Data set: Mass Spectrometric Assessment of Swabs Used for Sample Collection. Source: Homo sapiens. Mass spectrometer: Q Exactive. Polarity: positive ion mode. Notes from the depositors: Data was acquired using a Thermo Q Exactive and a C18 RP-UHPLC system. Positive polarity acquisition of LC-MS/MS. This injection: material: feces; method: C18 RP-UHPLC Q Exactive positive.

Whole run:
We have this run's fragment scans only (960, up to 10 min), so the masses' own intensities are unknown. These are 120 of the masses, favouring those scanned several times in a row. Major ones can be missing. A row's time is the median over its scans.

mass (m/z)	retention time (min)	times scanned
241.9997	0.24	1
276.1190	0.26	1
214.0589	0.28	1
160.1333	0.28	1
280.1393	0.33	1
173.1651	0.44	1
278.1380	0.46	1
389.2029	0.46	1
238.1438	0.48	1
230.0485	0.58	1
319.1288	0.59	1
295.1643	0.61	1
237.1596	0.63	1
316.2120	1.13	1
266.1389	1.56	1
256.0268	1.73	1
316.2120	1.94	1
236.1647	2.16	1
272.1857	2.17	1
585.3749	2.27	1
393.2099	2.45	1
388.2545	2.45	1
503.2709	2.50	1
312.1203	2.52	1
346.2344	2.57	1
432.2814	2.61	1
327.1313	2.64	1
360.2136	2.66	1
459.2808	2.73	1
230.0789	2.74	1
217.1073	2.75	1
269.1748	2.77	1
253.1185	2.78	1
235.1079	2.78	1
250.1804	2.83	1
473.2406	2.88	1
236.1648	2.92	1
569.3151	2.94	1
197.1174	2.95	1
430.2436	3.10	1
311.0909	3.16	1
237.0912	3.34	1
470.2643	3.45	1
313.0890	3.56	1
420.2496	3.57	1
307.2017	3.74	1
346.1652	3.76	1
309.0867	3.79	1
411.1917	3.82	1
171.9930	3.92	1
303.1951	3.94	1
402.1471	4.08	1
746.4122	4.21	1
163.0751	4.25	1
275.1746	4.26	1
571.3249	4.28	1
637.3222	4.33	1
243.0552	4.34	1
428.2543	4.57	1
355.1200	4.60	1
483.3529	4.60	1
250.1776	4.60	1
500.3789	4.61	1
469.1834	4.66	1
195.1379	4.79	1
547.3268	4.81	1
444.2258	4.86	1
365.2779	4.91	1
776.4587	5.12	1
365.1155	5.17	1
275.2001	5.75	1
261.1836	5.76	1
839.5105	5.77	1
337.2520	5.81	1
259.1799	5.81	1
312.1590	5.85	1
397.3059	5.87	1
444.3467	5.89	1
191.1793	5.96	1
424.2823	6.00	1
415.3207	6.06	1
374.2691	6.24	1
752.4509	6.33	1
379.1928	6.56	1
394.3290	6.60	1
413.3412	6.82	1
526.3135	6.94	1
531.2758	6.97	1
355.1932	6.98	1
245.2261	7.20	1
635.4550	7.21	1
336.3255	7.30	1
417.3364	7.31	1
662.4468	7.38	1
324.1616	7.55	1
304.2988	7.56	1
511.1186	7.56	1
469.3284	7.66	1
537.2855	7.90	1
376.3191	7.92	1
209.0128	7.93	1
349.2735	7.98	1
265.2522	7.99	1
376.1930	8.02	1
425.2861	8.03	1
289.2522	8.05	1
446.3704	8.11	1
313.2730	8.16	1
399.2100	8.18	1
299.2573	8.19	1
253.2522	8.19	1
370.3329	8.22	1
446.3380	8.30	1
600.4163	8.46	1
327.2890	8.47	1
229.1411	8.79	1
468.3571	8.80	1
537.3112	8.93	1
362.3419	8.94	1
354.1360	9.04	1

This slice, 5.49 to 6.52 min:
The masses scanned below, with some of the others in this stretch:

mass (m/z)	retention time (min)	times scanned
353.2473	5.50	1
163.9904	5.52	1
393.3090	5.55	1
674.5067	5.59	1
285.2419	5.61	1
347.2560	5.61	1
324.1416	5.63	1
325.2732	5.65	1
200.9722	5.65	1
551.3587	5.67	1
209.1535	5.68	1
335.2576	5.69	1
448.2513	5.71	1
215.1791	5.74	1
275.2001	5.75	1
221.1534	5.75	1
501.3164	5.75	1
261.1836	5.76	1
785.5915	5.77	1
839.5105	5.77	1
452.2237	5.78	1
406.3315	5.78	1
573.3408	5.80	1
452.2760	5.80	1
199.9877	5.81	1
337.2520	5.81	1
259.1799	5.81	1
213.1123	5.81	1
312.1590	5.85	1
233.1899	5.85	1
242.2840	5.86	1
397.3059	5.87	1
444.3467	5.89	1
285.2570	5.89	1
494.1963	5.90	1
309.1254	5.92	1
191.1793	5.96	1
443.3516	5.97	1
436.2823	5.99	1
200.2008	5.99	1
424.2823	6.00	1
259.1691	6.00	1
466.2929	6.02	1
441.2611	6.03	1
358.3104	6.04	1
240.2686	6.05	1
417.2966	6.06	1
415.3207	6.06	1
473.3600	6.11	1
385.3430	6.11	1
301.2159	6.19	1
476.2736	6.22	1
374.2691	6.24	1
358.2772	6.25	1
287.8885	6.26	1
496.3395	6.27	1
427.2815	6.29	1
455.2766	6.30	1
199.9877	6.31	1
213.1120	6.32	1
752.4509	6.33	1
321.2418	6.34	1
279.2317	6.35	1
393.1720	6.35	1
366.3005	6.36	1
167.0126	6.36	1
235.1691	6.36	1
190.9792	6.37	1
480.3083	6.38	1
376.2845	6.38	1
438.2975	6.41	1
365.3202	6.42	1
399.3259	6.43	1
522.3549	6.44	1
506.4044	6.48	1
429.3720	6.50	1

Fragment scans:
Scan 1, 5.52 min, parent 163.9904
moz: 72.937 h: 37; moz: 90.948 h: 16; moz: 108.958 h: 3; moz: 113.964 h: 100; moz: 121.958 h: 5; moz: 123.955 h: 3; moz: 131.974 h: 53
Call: Likely inorganic or metal-containing ion. Estimated probability 0.80.

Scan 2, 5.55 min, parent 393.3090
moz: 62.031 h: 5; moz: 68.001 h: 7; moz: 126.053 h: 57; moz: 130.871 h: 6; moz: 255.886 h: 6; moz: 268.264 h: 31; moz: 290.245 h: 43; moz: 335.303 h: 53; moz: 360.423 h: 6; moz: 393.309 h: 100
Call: [M+Na]+ of C21H42N2O3; probably Myristamidopropyl betaine, CCCCCCCCCCCCCC(=O)NCCC[N+](C)(C)CC(=O)[O-] or a near isomer. Estimated probability 0.73. Class: Carboxylic acids and derivatives.
Fragment ions:
393.309: C21H42N2NaO3+ precursor
335.303: C19H40N2NaO+
290.245: C17H33NNaO+
268.264: C17H34NO+
126.053: C4H9NNaO2+
68.001: C2N2O+•

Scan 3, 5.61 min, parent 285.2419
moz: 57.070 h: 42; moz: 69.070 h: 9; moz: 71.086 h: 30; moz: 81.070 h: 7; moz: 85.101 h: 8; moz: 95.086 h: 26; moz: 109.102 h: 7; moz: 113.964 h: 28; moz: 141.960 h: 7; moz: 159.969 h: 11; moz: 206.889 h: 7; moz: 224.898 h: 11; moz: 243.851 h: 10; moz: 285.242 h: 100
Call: The ion is C17H33O3+. This scan alone may not settle the call. Estimated probability 0.92.
Fragment ions:
285.242: C17H33O3+ precursor
109.102: C8H13+
95.086: C7H11+
85.101: C6H13+
81.070: C6H9+
71.086: C5H11+
69.070: C5H9+
57.070: C4H9+

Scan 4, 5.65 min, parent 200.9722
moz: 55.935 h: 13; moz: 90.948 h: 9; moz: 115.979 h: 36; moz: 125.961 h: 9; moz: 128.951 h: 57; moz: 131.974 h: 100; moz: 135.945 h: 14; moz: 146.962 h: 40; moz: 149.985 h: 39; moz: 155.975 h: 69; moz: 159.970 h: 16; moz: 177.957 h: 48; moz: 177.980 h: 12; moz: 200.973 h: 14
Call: Likely inorganic or metal-containing ion. This scan alone may not settle the call. Estimated probability 0.78.

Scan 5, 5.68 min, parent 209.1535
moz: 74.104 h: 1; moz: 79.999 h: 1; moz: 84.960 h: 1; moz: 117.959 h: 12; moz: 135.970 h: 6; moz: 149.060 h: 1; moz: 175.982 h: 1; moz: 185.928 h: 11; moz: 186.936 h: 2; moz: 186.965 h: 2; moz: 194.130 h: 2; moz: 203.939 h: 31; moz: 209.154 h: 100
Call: Likely inorganic or metal-containing ion. Estimated probability 0.80.

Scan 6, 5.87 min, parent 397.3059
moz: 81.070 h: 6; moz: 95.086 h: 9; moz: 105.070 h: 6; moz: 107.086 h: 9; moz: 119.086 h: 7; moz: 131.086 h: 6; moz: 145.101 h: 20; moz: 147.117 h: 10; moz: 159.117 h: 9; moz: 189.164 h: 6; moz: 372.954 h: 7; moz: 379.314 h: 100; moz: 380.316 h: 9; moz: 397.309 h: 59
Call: Low-mass fragments fit 159.117 C12H15+, 147.117 C11H15+, 145.101 C11H13+, 131.086 C10H11+, 119.086 C9H11+, 107.086 C8H11+, 105.070 C8H9+, 95.086 C7H11+, 81.070 C6H9+. Formula: undetermined. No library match.

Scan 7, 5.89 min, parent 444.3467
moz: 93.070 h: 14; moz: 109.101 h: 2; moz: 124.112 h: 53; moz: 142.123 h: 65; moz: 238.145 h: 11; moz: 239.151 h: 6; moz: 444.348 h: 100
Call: Ion formula probably C28H46NO3+. Estimated probability 0.87.
Fragment ions:
444.348: C28H46NO3+ precursor
238.145: C13H20NO3+
142.123: C8H16NO+
124.112: C8H14N+
93.070: C7H9+

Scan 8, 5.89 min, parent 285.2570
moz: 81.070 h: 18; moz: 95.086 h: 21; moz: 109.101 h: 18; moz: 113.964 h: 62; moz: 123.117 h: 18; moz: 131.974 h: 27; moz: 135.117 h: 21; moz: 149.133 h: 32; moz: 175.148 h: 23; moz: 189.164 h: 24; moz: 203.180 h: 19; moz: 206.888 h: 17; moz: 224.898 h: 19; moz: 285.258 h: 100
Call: Low-mass fragments fit 149.133 C11H17+, 135.117 C10H15+, 123.117 C9H15+, 109.101 C8H13+, 95.086 C7H11+, 81.070 C6H9+. Formula: undetermined. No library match.

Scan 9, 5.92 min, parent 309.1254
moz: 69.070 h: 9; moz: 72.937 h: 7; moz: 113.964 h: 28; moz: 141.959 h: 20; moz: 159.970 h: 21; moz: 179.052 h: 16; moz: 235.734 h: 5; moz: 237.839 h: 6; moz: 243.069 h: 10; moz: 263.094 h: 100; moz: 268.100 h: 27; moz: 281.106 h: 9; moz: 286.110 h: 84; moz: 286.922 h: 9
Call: Likely iron adduct ion: FeC14H25N2O2+. Estimated probability 0.58.

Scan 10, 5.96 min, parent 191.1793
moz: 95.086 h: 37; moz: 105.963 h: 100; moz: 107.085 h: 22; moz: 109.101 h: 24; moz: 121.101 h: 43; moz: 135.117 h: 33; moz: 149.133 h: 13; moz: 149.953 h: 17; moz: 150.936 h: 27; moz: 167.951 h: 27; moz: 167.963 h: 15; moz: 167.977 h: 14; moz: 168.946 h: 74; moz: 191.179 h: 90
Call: The ion is C14H23+. Some main peaks are unassigned, so the spectrum may be mixed.

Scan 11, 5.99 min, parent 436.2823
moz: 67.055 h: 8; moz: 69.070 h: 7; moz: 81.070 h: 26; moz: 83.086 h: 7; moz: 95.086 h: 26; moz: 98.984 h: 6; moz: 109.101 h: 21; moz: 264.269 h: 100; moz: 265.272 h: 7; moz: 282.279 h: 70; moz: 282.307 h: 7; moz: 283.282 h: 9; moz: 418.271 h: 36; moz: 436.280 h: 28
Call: A weak lead: LPE O-16:2, C21H42NO6P, [M+H]+. Estimated probability 0.68.
Fragment ions:
436.280: C21H43NO6P+ precursor
418.271: C21H41NO5P+
282.279: C18H36NO+
264.269: C18H34N+
109.101: C8H13+
98.984: H4O4P+
95.086: C7H11+
83.086: C6H11+
81.070: C6H9+
69.070: C5H9+
67.055: C5H7+

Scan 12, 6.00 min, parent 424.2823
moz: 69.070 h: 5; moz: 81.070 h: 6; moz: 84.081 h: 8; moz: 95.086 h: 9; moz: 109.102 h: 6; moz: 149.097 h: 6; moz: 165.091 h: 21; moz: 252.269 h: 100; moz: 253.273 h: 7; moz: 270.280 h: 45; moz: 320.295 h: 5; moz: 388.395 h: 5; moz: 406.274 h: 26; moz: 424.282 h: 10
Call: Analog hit: LPE O-16:1 | [M+H]+ | delta -14.0157 | -CH2. Ion C20H43NO6P+, neutral C20H42NO6P. The link is tentative.
Fragment ions:
424.282: C20H43NO6P+ precursor
406.274: C20H41NO5P+
270.280: C17H36NO+
252.269: C17H34N+
95.086: C7H11+
84.081: C5H10N+
81.070: C6H9+
69.070: C5H9+

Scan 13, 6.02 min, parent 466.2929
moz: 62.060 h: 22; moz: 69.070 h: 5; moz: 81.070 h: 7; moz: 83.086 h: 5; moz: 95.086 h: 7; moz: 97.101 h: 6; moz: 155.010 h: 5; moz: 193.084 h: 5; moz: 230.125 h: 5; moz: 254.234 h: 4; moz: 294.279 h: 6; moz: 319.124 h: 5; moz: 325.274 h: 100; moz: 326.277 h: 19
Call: [M+H]+ of LPE 17:1, C22H44NO7P (rule-based lipid annotation).
Fragment ions:
325.274: C20H37O3+
294.279: C19H36NO+
155.010: C3H8O5P+
97.101: C7H13+
95.086: C7H11+
83.086: C6H11+
81.070: C6H9+
69.070: C5H9+
62.060: C2H8NO+

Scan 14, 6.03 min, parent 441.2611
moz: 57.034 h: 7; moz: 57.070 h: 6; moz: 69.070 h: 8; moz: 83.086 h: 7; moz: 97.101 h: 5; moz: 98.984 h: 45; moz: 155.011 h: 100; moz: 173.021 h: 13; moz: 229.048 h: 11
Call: A weak lead: LPG O-14:1, C20H41O8P, [M+H]+. Estimated probability 0.64.
Fragment ions:
229.048: C6H14O7P+
173.021: C3H10O6P+
155.011: C3H8O5P+
98.984: H4O4P+
97.101: C7H13+
83.086: C6H11+
69.070: C5H9+
57.070: C4H9+
57.034: C3H5O+

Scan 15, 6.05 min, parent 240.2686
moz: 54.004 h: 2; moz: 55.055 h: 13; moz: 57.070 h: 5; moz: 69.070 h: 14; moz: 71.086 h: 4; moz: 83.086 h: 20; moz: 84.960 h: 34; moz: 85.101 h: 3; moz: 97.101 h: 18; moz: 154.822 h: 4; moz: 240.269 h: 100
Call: The ion is C16H34N+. Estimated probability 1.00.
Fragment ions:
240.269: C16H34N+ precursor
97.101: C7H13+
85.101: C6H13+
83.086: C6H11+
71.086: C5H11+
69.070: C5H9+
57.070: C4H9+
55.055: C4H7+

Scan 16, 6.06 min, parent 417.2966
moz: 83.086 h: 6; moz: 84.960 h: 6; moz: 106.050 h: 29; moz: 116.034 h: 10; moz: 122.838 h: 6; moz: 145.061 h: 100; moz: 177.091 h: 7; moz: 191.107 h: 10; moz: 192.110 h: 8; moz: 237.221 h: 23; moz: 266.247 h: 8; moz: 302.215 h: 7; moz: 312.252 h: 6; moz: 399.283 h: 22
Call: Likely formula C21H40N2O6 ([M+H]+, ion C21H41N2O6+). Estimated probability 0.91. Class: Carboxylic acids and derivatives.
Chance of each structure for C21H40N2O6 [M+H]+:
CCCCCCCCCCCCCC(O)CC(=O)NCC(=O)NC(CO)C(=O)O (in silico): 0.14
CC(C)CCCCCCCCCCC(O)CC(=O)NCC(=O)NC(CO)C(=O)O (in silico): 0.06
other: 0.80
Fragment ions:
399.283: C21H39N2O5+
312.252: C18H34NO3+
266.247: C17H32NO+
237.221: C16H29O+
191.107: C12H15O2+
177.091: C11H13O2+
145.061: C5H9N2O3+
116.034: C4H6NO3+
106.050: C3H8NO3+
83.086: C6H11+

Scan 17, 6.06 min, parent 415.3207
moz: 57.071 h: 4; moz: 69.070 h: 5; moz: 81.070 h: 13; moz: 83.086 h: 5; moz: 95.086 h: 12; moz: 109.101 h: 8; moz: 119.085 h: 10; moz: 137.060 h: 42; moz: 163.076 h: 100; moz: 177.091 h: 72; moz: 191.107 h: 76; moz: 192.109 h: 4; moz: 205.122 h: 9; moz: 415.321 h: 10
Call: The ion is C27H43O3+. Estimated probability 1.00.
Fragment ions:
415.321: C27H43O3+ precursor
205.122: C13H17O2+
191.107: C12H15O2+
177.091: C11H13O2+
163.076: C10H11O2+
137.060: C8H9O2+
119.085: C9H11+
109.101: C8H13+
95.086: C7H11+
83.086: C6H11+
81.070: C6H9+
69.070: C5H9+

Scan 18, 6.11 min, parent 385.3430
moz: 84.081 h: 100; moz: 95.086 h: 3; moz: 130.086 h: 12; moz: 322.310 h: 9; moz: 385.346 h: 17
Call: Likely formula C22H44N2O3 ([M+H]+, ion C22H45N2O3+). Estimated probability 0.98. Class: Carboxylic acids and derivatives.
Chance of each structure for C22H44N2O3 [M+H]+:
2-amino-6-(hexadecanoylamino)hexanoic acid, CCCCCCCCCCCCCCCC(=O)NCCCCC(N)C(=O)O: 0.18
Lys-C16:0, CCCCCCCCCCCCCCCC(=O)NC(CCCCN)C(=O)O: 0.12
other: 0.70
Fragment ions:
385.346: C22H45N2O3+ precursor
322.310: C21H40NO+
130.086: C6H12NO2+
84.081: C5H10N+

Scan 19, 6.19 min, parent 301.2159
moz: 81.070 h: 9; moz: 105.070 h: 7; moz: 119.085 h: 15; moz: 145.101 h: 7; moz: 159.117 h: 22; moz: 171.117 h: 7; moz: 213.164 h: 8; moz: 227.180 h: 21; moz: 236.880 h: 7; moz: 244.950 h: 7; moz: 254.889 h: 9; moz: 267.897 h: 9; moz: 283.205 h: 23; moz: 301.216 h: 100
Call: The ion is C20H29O2+. Estimated probability 1.00.
Fragment ions:
301.216: C20H29O2+ precursor
283.205: C20H27O+
227.180: C17H23+
213.164: C16H21+
171.117: C13H15+
159.117: C12H15+
145.101: C11H13+
119.085: C9H11+
105.070: C8H9+
81.070: C6H9+

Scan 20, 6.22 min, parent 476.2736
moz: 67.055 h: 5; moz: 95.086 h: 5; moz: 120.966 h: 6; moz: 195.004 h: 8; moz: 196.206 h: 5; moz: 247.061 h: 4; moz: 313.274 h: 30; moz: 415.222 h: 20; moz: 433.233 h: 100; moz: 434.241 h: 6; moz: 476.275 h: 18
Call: C21H44NO7P, seen as [M+Na]+: LPE 16:0. Belongs to lysophosphatidylethanolamine.
Fragment ions:
476.275: C21H44NNaO7P+ precursor
433.233: C19H39NaO7P+
415.222: C19H37NaO6P+
313.274: C19H37O3+
195.004: C3H9NaO6P+
95.086: C7H11+

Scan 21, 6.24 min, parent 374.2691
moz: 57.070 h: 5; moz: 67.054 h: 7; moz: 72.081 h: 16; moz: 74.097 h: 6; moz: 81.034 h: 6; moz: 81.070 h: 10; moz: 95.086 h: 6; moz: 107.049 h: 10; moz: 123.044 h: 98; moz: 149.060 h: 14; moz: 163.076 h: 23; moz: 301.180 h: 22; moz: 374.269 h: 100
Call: Likely formula C23H35NO3 ([M+H]+, ion C23H36NO3+). Estimated probability 0.96. Class: Phenols.
Chance of each structure for C23H35NO3 [M+H]+:
CC(C)CNC(=O)C=CC=CCCCCCCCCc1ccc(O)c(O)c1 (in silico): 0.20
other: 0.80
Fragment ions:
374.269: C23H36NO3+ precursor
301.180: C19H25O3+
163.076: C10H11O2+
149.060: C9H9O2+
123.044: C7H7O2+
107.049: C7H7O+
95.086: C7H11+
81.070: C6H9+
81.034: C5H5O+
74.097: C4H12N+
72.081: C4H10N+
67.054: C5H7+
57.070: C4H9+

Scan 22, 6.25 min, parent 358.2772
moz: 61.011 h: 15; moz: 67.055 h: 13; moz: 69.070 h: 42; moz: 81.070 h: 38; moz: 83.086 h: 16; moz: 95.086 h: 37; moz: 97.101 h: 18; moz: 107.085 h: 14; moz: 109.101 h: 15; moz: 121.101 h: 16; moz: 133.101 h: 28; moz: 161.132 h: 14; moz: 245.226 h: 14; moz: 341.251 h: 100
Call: Formula only (level 4): C20H39NO2S, [M+H]+.
Fragment ions:
341.251: C20H37O2S+
245.226: C18H29+
161.132: C12H17+
133.101: C10H13+
121.101: C9H13+
109.101: C8H13+
107.085: C8H11+
97.101: C7H13+
95.086: C7H11+
83.086: C6H11+
81.070: C6H9+
69.070: C5H9+
67.055: C5H7+
61.011: C2H5S+

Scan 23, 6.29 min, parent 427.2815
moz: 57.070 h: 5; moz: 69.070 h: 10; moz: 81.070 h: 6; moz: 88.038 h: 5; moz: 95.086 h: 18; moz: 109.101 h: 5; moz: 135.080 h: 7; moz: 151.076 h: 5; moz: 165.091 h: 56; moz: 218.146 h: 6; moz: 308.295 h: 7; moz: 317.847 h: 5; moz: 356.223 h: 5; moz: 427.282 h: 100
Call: Ion formula probably C27H39O4+. May be an in-source fragment. Estimated probability 0.61.
Fragment ions:
427.282: C27H39O4+ precursor
165.091: C10H13O2+
151.076: C9H11O2+
135.080: C9H11O+
109.101: C8H13+
95.086: C7H11+
81.070: C6H9+
69.070: C5H9+
57.070: C4H9+

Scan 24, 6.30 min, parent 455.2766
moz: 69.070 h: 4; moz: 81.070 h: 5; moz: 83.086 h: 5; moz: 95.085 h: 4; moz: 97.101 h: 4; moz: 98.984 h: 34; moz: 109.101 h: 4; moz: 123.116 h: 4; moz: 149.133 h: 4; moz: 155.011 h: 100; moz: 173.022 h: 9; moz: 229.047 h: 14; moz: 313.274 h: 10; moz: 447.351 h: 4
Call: Likely formula C21H43O8P ([M+H]+, ion C21H44O8P+). Estimated probability 0.96. Class: Glycerophospholipids.
Fragment ions:
313.274: C19H37O3+
229.047: C6H14O7P+
173.022: C3H10O6P+
155.011: C3H8O5P+
149.133: C11H17+
98.984: H4O4P+
83.086: C6H11+
81.070: C6H9+
69.070: C5H9+

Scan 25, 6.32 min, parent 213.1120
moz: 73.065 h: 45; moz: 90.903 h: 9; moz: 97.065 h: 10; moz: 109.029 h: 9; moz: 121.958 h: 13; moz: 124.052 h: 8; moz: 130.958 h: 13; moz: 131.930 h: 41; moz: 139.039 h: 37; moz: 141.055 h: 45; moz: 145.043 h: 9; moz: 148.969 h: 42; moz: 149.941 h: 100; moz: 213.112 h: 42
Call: The ion is C11H17O4+. This scan alone may not settle the call. Some main peaks are unassigned, so the spectrum may be mixed.

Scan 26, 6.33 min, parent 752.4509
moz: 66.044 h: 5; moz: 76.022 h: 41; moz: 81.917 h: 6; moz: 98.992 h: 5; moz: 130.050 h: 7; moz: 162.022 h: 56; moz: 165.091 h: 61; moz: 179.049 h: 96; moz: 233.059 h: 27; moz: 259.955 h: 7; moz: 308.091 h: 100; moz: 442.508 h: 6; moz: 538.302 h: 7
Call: Likely formula C39H65N3O9S ([M+H]+, ion C39H66N3O9S+). Estimated probability 0.84.
Fragment ions:
165.091: C10H13O2+
162.022: C5H8NO3S+
130.050: C5H8NO3+
76.022: C2H6NS+

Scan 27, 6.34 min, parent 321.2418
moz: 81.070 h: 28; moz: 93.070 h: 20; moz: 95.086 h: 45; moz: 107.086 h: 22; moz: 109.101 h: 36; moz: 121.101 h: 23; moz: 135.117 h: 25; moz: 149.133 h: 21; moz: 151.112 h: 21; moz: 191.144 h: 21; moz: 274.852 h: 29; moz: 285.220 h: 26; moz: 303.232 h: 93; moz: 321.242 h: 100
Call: The ion is C20H33O3+. Estimated probability 1.00.
Fragment ions:
321.242: C20H33O3+ precursor
303.232: C20H31O2+
285.220: C20H29O+
191.144: C13H19O+
151.112: C10H15O+
149.133: C11H17+
135.117: C10H15+
121.101: C9H13+
109.101: C8H13+
107.086: C8H11+
95.086: C7H11+
93.070: C7H9+
81.070: C6H9+

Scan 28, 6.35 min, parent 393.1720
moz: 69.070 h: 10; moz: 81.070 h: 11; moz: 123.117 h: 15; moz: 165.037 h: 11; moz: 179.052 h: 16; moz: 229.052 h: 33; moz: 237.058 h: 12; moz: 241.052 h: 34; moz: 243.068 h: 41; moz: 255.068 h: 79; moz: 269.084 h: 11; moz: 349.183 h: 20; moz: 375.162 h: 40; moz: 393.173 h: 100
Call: The ion is C22H22FN4O2+. Estimated probability 1.00.
Fragment ions:
393.173: C22H22FN4O2+ precursor
375.162: C22H20FN4O+
349.183: C21H22FN4+
269.084: C14H10FN4O+
255.068: C13H8FN4O+
241.052: C12H6FN4O+
237.058: C13H6FN4+
123.117: C9H15+
81.070: C6H9+
69.070: C5H9+

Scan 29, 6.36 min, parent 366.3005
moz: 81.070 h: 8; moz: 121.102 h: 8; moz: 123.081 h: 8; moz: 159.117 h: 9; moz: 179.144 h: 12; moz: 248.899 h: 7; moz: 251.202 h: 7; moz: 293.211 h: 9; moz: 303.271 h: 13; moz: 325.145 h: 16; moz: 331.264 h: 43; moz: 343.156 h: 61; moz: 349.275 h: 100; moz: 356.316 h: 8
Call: The ion is C22H40NO3+. Estimated probability 0.96.
Fragment ions:
349.275: C22H37O3+
331.264: C22H35O2+
293.211: C18H29O3+
251.202: C16H27O2+
179.144: C12H19O+
159.117: C12H15+
123.081: C8H11O+
81.070: C6H9+

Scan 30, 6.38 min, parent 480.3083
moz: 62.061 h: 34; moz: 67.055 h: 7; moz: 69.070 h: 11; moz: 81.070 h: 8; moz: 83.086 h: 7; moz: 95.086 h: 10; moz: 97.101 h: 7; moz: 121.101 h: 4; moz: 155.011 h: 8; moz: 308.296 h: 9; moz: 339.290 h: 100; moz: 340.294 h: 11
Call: Lipid: LPE 18:1 (C23H46NO7P, [M+H]+). The chain is known only by its carbons and double bonds.
Fragment ions:
339.290: C21H39O3+
308.296: C20H38NO+
155.011: C3H8O5P+
97.101: C7H13+
95.086: C7H11+
83.086: C6H11+
81.070: C6H9+
69.070: C5H9+
67.055: C5H7+
62.061: C2H8NO+

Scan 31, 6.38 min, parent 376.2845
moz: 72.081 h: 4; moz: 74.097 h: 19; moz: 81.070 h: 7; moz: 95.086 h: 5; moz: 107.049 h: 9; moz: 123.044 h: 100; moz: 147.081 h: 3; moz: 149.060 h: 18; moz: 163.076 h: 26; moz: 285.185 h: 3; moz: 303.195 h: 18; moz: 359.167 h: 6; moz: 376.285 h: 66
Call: Likely formula C23H37NO3 ([M+H]+, ion C23H38NO3+). Estimated probability 0.91. Class: Phenols.
Chance of each structure for C23H37NO3 [M+H]+:
CC(C)CNC(=O)C=CCCCCCCCCCCc1ccc(O)c(O)c1 (in silico): 0.14
other: 0.86
Fragment ions:
376.285: C23H38NO3+ precursor
303.195: C19H27O3+
163.076: C10H11O2+
149.060: C9H9O2+
123.044: C7H7O2+
107.049: C7H7O+
95.086: C7H11+
81.070: C6H9+
74.097: C4H12N+

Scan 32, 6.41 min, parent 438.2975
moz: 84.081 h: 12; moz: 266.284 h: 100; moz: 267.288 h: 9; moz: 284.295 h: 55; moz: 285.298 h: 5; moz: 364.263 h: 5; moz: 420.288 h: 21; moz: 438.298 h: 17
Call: [M+H]+ of LPE O-16:1, C21H44NO6P; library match, given at the level the spectrum supports.
Fragment ions:
438.298: C21H45NO6P+ precursor
420.288: C21H43NO5P+
364.263: C18H39NO4P+
284.295: C18H38NO+
266.284: C18H36N+
84.081: C5H10N+

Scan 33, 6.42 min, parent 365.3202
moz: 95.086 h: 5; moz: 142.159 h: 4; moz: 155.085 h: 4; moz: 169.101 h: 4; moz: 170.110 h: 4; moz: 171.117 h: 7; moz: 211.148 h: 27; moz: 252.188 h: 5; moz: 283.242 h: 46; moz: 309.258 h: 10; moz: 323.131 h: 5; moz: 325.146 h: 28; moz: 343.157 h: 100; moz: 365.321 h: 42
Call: The ion is C27H41+. Some main peaks are unassigned, so the spectrum may be mixed.

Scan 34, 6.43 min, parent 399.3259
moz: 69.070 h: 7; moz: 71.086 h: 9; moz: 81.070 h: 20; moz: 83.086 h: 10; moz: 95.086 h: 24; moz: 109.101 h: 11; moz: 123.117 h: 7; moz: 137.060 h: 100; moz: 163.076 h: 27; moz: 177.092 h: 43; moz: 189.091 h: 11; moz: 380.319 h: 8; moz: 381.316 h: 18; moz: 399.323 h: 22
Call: The ion is C27H43O2+. Estimated probability 0.99. Class: Prenol lipids.
Fragment ions:
399.323: C27H43O2+ precursor
381.316: C27H41O+
189.091: C12H13O2+
177.092: C11H13O2+
163.076: C10H11O2+
137.060: C8H9O2+
123.117: C9H15+
109.101: C8H13+
95.086: C7H11+
83.086: C6H11+
81.070: C6H9+
71.086: C5H11+
69.070: C5H9+

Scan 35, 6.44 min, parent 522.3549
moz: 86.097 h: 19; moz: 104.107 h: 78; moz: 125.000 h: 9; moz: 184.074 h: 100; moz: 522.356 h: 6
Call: Level 3: LPC 18:1 | C26H52NO7P | [M+H]+. The chain is known only by its carbons and double bonds.
Fragment ions:
522.356: C26H53NO7P+ precursor
184.074: C5H15NO4P+
125.000: C2H6O4P+
104.107: C5H14NO+
86.097: C5H12N+

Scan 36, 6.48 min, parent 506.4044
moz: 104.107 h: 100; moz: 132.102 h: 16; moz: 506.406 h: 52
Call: Low-mass fragments fit 104.107 C5H14NO+. Commonly read as 104.107 (choline), though other structures fit. Candidate ion formulas, none certain: C27H56NO7+, score 0.85. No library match.

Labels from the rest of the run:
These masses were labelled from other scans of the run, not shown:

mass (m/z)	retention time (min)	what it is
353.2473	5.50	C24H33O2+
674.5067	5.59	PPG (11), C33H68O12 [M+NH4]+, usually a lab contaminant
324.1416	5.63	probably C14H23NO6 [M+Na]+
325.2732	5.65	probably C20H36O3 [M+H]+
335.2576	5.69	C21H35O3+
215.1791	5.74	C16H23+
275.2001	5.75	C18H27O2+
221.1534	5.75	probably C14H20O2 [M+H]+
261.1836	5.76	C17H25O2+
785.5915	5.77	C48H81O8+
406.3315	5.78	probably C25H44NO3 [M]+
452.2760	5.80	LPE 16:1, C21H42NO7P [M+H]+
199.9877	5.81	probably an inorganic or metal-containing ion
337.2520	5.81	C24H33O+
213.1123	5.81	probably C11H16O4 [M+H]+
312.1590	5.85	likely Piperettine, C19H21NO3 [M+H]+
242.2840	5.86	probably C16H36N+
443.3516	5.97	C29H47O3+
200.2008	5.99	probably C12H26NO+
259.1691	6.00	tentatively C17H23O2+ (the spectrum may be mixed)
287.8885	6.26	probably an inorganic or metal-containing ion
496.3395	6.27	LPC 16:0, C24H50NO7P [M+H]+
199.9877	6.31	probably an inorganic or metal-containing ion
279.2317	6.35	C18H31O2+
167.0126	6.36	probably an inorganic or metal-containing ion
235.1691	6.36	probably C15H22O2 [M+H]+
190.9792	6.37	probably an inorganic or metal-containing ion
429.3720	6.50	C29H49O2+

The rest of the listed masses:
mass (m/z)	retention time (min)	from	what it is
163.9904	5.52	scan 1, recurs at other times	probably an inorganic or metal-containing ion (perhaps background, or a peak's tail)
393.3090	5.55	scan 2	likely Myristamidopropyl betaine or an isomer, C21H42N2O3 [M+Na]+, usually a lab contaminant
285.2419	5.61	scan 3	probably C17H33O3+
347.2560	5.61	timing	probably [M+Na]+ of the molecule that gives 325.2732 (C20H36O3)
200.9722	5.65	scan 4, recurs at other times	probably an inorganic or metal-containing ion (perhaps background, or a peak's tail)
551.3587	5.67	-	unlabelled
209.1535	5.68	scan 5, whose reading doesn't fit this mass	unlabelled
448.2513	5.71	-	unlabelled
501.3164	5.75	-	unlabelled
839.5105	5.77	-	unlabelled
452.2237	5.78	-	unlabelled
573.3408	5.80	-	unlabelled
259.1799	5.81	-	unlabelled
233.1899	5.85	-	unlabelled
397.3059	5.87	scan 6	unlabelled
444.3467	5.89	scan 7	tentatively C28H46NO3+
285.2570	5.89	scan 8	unlabelled
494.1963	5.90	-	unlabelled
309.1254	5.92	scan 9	probably an iron adduct ion
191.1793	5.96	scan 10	probably C14H23+ (the spectrum may be mixed)
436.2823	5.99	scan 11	tentatively LPE O-16:2, C21H42NO6P [M+H]+
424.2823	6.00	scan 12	probably C20H42NO6P [M+H]+
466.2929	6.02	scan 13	LPE 17:1, C22H44NO7P [M+H]+
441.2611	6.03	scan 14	tentatively LPG O-14:1, C20H41O8P [M+H]+
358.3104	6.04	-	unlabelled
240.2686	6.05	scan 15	C16H34N+
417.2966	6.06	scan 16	probably C21H40N2O6 [M+H]+
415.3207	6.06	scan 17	C27H43O3+
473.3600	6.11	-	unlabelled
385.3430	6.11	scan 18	probably C22H44N2O3 [M+H]+
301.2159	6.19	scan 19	C20H29O2+
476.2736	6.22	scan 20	putatively LPE 16:0, C21H44NO7P [M+Na]+
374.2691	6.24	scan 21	probably C23H35NO3 [M+H]+
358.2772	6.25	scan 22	probably C20H39NO2S [M+H]+
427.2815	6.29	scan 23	tentatively C27H39O4+
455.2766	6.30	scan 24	probably C21H43O8P [M+H]+
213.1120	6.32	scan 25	probably C11H17O4+ (the spectrum may be mixed)
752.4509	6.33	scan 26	probably C39H65N3O9S [M+H]+
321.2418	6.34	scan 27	C20H33O3+
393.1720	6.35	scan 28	C22H22FN4O2+
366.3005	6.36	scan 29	C22H40NO3+
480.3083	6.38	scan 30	LPE 18:1, C23H46NO7P [M+H]+
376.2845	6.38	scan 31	probably C23H37NO3 [M+H]+
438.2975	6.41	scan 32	putatively LPE O-16:1, C21H44NO6P [M+H]+
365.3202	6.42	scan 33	probably C27H41+ (the spectrum may be mixed)
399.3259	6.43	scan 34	C27H43O2+
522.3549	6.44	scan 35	LPC 18:1, C26H52NO7P [M+H]+
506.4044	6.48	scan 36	unlabelled

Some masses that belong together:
- At 5.65 min, 2 masses probably come from one molecule, C20H36O3: 325.2732 [M+H]+ and 347.2560 [M+Na]+.